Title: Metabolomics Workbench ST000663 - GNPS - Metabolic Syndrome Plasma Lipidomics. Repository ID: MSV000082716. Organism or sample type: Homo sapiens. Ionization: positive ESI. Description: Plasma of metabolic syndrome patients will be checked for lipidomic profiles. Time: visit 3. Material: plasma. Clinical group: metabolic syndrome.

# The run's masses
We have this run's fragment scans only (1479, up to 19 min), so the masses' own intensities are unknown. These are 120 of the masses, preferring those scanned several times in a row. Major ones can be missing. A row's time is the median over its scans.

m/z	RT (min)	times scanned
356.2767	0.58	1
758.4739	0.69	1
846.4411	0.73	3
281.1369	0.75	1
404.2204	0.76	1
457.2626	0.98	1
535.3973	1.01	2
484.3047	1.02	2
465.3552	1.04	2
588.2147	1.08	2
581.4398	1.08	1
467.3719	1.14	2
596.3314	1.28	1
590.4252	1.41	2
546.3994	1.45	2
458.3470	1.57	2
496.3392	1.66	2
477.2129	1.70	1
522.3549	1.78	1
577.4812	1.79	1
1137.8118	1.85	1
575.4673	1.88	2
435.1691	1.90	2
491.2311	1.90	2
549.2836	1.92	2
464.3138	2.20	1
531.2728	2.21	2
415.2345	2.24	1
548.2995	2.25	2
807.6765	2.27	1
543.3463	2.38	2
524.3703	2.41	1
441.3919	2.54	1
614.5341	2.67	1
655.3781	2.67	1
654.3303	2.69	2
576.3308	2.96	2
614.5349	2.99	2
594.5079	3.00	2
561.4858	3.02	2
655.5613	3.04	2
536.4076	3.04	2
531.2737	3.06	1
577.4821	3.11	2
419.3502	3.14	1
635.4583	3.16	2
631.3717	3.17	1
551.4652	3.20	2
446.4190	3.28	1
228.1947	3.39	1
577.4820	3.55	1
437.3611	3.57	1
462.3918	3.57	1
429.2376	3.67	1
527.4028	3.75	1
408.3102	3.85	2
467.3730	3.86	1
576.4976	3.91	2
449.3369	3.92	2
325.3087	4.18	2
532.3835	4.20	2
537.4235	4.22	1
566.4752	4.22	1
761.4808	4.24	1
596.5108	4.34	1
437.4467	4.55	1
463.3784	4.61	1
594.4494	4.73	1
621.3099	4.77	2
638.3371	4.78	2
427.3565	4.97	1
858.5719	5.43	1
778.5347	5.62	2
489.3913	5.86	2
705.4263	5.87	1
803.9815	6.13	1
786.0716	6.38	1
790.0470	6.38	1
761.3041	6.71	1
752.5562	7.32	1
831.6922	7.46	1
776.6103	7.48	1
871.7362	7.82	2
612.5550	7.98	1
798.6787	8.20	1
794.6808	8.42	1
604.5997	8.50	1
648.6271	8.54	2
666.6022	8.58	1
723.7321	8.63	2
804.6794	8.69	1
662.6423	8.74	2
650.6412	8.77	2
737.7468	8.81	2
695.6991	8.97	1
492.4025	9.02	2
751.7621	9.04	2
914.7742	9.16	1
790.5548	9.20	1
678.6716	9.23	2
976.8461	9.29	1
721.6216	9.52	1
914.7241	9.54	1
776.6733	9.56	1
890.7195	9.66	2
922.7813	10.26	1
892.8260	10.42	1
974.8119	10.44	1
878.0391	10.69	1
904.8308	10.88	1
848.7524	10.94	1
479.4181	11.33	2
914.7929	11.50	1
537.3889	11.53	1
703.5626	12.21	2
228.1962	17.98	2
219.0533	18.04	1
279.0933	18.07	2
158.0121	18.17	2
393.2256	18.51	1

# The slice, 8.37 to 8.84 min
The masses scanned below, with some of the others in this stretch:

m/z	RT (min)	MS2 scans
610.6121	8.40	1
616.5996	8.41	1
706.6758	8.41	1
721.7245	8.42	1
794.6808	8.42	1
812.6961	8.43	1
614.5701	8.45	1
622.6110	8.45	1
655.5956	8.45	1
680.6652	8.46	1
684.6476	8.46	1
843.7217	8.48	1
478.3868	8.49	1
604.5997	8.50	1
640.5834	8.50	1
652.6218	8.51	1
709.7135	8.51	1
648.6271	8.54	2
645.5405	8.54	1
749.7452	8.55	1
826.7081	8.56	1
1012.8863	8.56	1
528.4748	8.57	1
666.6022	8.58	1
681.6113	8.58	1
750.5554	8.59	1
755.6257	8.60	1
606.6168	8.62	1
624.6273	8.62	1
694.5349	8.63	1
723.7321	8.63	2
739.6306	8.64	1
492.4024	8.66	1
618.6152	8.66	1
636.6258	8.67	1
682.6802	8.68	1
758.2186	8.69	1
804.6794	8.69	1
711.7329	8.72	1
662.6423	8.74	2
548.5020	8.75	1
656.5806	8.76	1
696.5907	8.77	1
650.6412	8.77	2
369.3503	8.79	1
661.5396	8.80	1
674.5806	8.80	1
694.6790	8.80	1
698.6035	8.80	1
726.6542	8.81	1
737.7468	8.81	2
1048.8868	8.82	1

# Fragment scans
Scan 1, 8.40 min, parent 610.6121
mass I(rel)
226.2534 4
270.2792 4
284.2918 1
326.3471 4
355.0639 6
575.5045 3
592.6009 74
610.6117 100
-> Tentatively the lipid Cer 39:0;O2 (C39H79NO3, [M+H]+). Confidence 0.50.
Fragment ions: 226.2534 = C15H32N+; 270.2792 = C17H36NO+; 592.6009 = C39H78NO2+ (loss of H2O); 610.6117 = precursor

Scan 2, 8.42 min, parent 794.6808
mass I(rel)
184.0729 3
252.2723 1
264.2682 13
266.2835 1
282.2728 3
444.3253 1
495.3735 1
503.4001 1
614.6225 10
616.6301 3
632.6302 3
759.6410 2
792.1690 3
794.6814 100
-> Ion C48H92NO7+, likely [M+H-H2O]+ of C48H93NO8; structure open. Confidence 0.96. Class: Sphingolipids.
Fragment ions: 264.2682 = C18H34N+; 266.2835 = C18H36N+; 614.6225 = C42H80NO+; 632.6302 = C42H82NO2+; 794.6814 = precursor

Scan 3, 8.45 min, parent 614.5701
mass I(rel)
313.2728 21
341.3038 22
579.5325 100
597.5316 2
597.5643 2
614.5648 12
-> The fragments point to diacylglycerol: DG 16:0_18:0, C37H72O5, [M+NH4]+.
Fragment ions: 313.2728 = C19H37O3+; 341.3038 = C21H41O3+; 579.5325 = C37H71O4+ (loss of H2O + NH3); 614.5648 = precursor

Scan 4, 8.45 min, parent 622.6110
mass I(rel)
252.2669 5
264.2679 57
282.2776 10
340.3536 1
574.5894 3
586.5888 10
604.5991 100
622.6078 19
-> Cer 18:1;O2/22:0, C40H79NO3, [M+H]+; ceramide by its class-specific fragments. Double-bond positions are not determined.
Fragment ions: 252.2669 = C17H34N+; 264.2679 = C18H34N+; 282.2776 = C18H36NO+; 586.5888 = C40H76NO+ (loss of 2 H2O); 604.5991 = C40H78NO2+ (loss of H2O); 622.6078 = precursor

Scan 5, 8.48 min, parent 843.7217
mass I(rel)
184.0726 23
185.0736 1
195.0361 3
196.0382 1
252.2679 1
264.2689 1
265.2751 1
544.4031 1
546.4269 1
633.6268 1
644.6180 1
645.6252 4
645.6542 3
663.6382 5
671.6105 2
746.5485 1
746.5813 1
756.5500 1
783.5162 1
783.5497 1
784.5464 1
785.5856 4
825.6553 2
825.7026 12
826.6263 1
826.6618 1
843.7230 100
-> Tentatively the lipid SM 44:2;O2 (C49H97N2O6P, [M+H]+). What was isolated is the M+2 isotope of that ion. Confidence 0.52.

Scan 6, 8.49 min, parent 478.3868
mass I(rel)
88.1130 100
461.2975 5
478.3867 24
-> Best ion formula, uncertain: C29H52NO4+. Confidence 0.82. Class: Steroids and steroid derivatives. This scan alone may not settle the call.
Fragment ions: 88.1130 = C5H14N+; 478.3867 = precursor

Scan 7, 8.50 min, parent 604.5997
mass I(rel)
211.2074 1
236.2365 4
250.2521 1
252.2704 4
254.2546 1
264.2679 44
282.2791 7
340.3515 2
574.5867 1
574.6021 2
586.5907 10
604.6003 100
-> Comes out with scan 4, and the two masses fit one molecule, C40H79NO3, as [M+H]+ there and [M+H-H2O]+ here. That would make the ion C40H78NO2+.
Fragment ions: 236.2365 = C16H30N+; 264.2679 = C18H34N+; 282.2791 = C18H36NO+; 586.5907 = C40H76NO+ (loss of H2O); 604.6003 = precursor

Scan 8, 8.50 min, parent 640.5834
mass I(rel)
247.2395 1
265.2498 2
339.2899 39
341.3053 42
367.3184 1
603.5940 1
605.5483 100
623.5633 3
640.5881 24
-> diacylglycerol; DG 18:0_18:1; C39H74O5; [M+NH4]+.
Fragment ions: 339.2899 = C21H39O3+; 341.3053 = C21H41O3+; 605.5483 = C39H73O4+ (loss of H2O + NH3); 640.5881 = precursor

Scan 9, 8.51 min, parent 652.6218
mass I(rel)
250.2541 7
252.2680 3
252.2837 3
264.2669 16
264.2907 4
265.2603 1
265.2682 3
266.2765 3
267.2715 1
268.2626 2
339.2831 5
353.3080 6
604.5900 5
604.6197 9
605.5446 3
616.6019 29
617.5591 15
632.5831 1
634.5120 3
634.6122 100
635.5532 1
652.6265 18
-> Ion C41H82NO4+, likely [M+H]+ of C41H81NO4; structure open. Confidence 0.97.
Fragment ions: 250.2541 = C17H32N+; 264.2669 = C18H34N+; 616.6019 = C41H78NO2+ (loss of 2 H2O); 634.6122 = C41H80NO3+ (loss of H2O); 652.6265 = precursor

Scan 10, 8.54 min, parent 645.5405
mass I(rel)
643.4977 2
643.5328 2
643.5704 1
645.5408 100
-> Elutes with scan 8, and the two masses fit one molecule, C39H74O5, as [M+NH4]+ there and [M+Na]+ here. So this ion is probably C39H74NaO5+.

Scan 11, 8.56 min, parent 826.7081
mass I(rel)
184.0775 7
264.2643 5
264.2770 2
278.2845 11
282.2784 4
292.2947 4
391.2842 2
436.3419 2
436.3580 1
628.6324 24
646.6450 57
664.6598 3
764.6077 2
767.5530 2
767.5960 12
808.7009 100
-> Ion C49H96NO8+, likely [M+H]+ of C49H95NO8; structure open. Confidence 0.98.
Fragment ions: 278.2845 = C19H36N+; 282.2784 = C18H36NO+; 646.6450 = C43H84NO2+; 808.7009 = C49H94NO7+ (loss of H2O)

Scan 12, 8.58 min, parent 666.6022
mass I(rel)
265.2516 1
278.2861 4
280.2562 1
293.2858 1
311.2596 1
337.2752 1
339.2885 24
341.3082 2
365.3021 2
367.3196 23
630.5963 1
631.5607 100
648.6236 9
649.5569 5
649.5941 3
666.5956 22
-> The fragments point to diacylglycerol: DG 18:1_20:1, C41H76O5, [M+NH4]+.
Fragment ions: 339.2885 = C21H39O3+; 367.3196 = C23H43O3+; 666.5956 = precursor

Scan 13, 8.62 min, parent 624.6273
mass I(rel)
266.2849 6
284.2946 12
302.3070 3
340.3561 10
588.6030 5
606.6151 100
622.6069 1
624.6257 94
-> Lipid Cer 40:0;O2 (C40H81NO3, [M+H]+), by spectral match.
Fragment ions: 266.2849 = C18H36N+; 284.2946 = C18H38NO+; 302.3070 = C18H40NO2+; 340.3561 = C22H46NO+; 606.6151 = C40H80NO2+ (loss of H2O); 624.6257 = precursor

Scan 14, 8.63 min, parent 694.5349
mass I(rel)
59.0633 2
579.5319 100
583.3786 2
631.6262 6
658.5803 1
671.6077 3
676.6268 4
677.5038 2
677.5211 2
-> Best ion formula, uncertain: C39H77KNO6+. This ion alone may not settle the call. Confidence 0.53.
Fragment ions: 579.5319 = C37H71O4+

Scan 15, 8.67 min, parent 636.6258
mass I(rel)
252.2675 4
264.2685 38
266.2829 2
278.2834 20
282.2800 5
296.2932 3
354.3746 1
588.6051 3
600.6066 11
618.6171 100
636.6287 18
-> ceramide; Cer 41:1;O2; C41H81NO3; [M+H]+.
Fragment ions: 264.2685 = C18H34N+; 278.2834 = C19H36N+; 282.2800 = C18H36NO+; 600.6066 = C41H78NO+ (loss of 2 H2O); 618.6171 = C41H80NO2+ (loss of H2O); 636.6287 = precursor

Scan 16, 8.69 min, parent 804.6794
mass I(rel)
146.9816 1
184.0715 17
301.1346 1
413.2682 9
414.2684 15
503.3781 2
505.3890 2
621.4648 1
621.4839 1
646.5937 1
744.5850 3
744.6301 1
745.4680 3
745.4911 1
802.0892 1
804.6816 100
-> Best ion formula, uncertain: C46H95NO7P+. This scan alone may not settle the call.

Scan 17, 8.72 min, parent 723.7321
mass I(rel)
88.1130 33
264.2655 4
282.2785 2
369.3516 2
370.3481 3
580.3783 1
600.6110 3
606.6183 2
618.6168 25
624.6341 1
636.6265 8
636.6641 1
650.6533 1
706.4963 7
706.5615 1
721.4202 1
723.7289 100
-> Candidate ion formulas, none certain: C46H95N2O3+ 0.22. Low-mass fragments fit 88.1130 C5H14N+.

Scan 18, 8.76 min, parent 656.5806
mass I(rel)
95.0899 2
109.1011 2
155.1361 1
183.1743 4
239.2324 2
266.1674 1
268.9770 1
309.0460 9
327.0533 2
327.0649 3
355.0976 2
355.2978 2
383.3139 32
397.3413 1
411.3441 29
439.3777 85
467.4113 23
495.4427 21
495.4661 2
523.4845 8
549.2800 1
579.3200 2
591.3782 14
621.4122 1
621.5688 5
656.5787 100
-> Lipid: TG 36:0 (C39H74O6, [M+NH4]+).
Fragment ions: 183.1743 = C12H23O+; 383.3139 = C23H43O4+; 411.3441 = C25H47O4+; 439.3777 = C27H51O4+; 467.4113 = C29H55O4+; 495.4427 = C31H59O4+; 523.4845 = C37H63O+; 656.5787 = precursor

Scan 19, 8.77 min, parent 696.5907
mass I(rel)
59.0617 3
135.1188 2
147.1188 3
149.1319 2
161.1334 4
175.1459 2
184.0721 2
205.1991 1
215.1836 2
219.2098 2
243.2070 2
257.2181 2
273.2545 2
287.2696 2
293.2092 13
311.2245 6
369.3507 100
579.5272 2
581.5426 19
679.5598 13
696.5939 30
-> Ion C45H78NO4+, likely [M+NH4]+ of C45H74O4; structure open. This scan alone may not settle the call. Confidence 0.89.
Fragment ions: 161.1334 = C12H17+; 293.2092 = C18H29O3+; 369.3507 = C27H45+; 696.5939 = precursor

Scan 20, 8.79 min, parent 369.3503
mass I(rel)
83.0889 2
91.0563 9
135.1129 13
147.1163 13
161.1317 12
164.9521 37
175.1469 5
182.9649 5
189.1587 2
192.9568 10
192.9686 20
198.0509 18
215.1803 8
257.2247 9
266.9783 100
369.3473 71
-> Low-mass fragments fit 161.1317 C12H17+, 147.1163 C11H15+.

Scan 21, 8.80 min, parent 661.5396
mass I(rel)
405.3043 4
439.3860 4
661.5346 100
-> Comes out with scan 18, and the two masses fit one molecule, C39H74O6, as [M+NH4]+ there and [M+Na]+ here. That would make the ion C39H74NaO6+.

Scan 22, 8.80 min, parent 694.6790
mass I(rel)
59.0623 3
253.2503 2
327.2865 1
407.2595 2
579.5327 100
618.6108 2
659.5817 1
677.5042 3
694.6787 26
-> Reads as inorganic or metal-containing ion. Confidence 0.80.

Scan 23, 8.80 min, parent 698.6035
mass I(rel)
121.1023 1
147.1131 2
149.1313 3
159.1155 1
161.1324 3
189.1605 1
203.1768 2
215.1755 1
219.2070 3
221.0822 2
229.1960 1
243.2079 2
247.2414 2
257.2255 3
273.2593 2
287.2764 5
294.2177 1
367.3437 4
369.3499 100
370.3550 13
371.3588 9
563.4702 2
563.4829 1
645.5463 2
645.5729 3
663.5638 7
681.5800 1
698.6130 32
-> Ion C45H80NO4+, likely [M+NH4]+ of C45H76O4; structure open. Confidence 0.91. Class: Steroids and steroid derivatives.
Fragment ions: 369.3499 = C27H45+; 698.6130 = precursor

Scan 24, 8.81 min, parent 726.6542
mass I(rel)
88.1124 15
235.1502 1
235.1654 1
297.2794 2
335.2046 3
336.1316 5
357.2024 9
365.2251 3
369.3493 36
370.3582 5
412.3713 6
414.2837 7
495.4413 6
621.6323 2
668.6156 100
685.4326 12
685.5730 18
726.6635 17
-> Best ion formula, uncertain: C44H88NO6+. This scan alone may not settle the call. Confidence 0.73.
Fragment ions: 88.1124 = C5H14N+; 369.3493 = C27H45+; 495.4413 = C31H59O4+; 668.6156 = C41H82NO5+ (loss of C3H6O); 726.6635 = precursor

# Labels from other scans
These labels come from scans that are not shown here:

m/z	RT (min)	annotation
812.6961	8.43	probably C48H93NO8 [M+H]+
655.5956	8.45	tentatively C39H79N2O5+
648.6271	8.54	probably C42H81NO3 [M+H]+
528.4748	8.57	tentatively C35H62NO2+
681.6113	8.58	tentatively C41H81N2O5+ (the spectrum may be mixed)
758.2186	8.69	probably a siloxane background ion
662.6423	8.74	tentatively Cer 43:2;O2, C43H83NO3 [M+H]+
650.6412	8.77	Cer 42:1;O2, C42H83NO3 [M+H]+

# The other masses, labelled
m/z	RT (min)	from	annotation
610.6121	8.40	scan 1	tentatively Cer 39:0;O2, C39H79NO3 [M+H]+
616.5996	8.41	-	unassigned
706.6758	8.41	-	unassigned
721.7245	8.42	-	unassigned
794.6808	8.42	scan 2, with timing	probably [M+H-H2O]+ of the molecule that gives 812.6961 (C48H93NO8)
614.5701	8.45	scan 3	DG 16:0_18:0, C37H72O5 [M+NH4]+
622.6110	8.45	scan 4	Cer 18:1;O2/22:0, C40H79NO3 [M+H]+
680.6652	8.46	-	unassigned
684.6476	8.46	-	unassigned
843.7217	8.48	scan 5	perhaps an isotope peak of C49H98N2O6P+
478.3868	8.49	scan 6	tentatively C29H52NO4+
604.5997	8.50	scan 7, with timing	probably [M+H-H2O]+ of the molecule that gives 622.6110 (Cer 18:1;O2/22:0)
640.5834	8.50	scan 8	DG 18:0_18:1, C39H74O5 [M+NH4]+
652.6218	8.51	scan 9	probably C41H81NO4 [M+H]+
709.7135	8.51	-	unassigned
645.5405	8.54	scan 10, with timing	probably [M+Na]+ of the molecule that gives 640.5834 (DG 18:0_18:1)
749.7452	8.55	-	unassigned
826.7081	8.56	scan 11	probably C49H95NO8 [M+H]+
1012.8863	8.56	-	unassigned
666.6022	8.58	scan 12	DG 18:1_20:1, C41H76O5 [M+NH4]+
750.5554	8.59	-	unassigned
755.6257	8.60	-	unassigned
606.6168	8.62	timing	probably [M+H-H2O]+ of the molecule that gives 624.6273 (putatively Cer 40:0;O2)
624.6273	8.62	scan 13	putatively Cer 40:0;O2, C40H81NO3 [M+H]+
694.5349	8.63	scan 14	tentatively C39H77KNO6+
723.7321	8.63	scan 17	unassigned
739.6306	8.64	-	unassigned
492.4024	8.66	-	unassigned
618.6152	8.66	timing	probably [M+H-H2O]+ of the molecule that gives 636.6258 (Cer 41:1;O2)
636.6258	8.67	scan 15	Cer 41:1;O2, C41H81NO3 [M+H]+
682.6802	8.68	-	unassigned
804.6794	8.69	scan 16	tentatively C46H95NO7P+
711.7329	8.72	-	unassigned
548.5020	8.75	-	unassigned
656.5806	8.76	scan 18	TG 36:0, C39H74O6 [M+NH4]+
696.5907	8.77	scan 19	probably C45H74O4 [M+NH4]+
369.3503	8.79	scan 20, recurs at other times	unassigned (perhaps background, or a peak's tail)
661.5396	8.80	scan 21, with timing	probably [M+Na]+ of the molecule that gives 656.5806 (TG 36:0)
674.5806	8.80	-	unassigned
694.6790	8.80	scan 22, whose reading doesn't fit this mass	unassigned
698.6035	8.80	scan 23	probably C45H76O4 [M+NH4]+
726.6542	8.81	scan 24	tentatively C44H88NO6+
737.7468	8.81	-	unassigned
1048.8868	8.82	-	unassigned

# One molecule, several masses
- At 8.43 min, 2 masses probably come from one molecule, C48H93NO8: 812.6961 [M+H]+ and 794.6808 [M+H-H2O]+.
- At 8.45 min, 2 masses probably come from one molecule, Cer 18:1;O2/22:0 (C40H79NO3): 622.6110 [M+H]+ and 604.5997 [M+H-H2O]+.
- At 8.50 min, 2 masses probably come from one molecule, DG 18:0_18:1 (C39H74O5): 640.5834 [M+NH4]+ and 645.5405 [M+Na]+.
- At 8.62 min, 2 masses probably come from one molecule, putatively Cer 40:0;O2 (C40H81NO3): 624.6273 [M+H]+ and 606.6168 [M+H-H2O]+.
- At 8.67 min, 2 masses probably come from one molecule, Cer 41:1;O2 (C41H81NO3): 636.6258 [M+H]+ and 618.6152 [M+H-H2O]+.
- At 8.76 min, 2 masses probably come from one molecule, TG 36:0 (C39H74O6): 656.5806 [M+NH4]+ and 661.5396 [M+Na]+.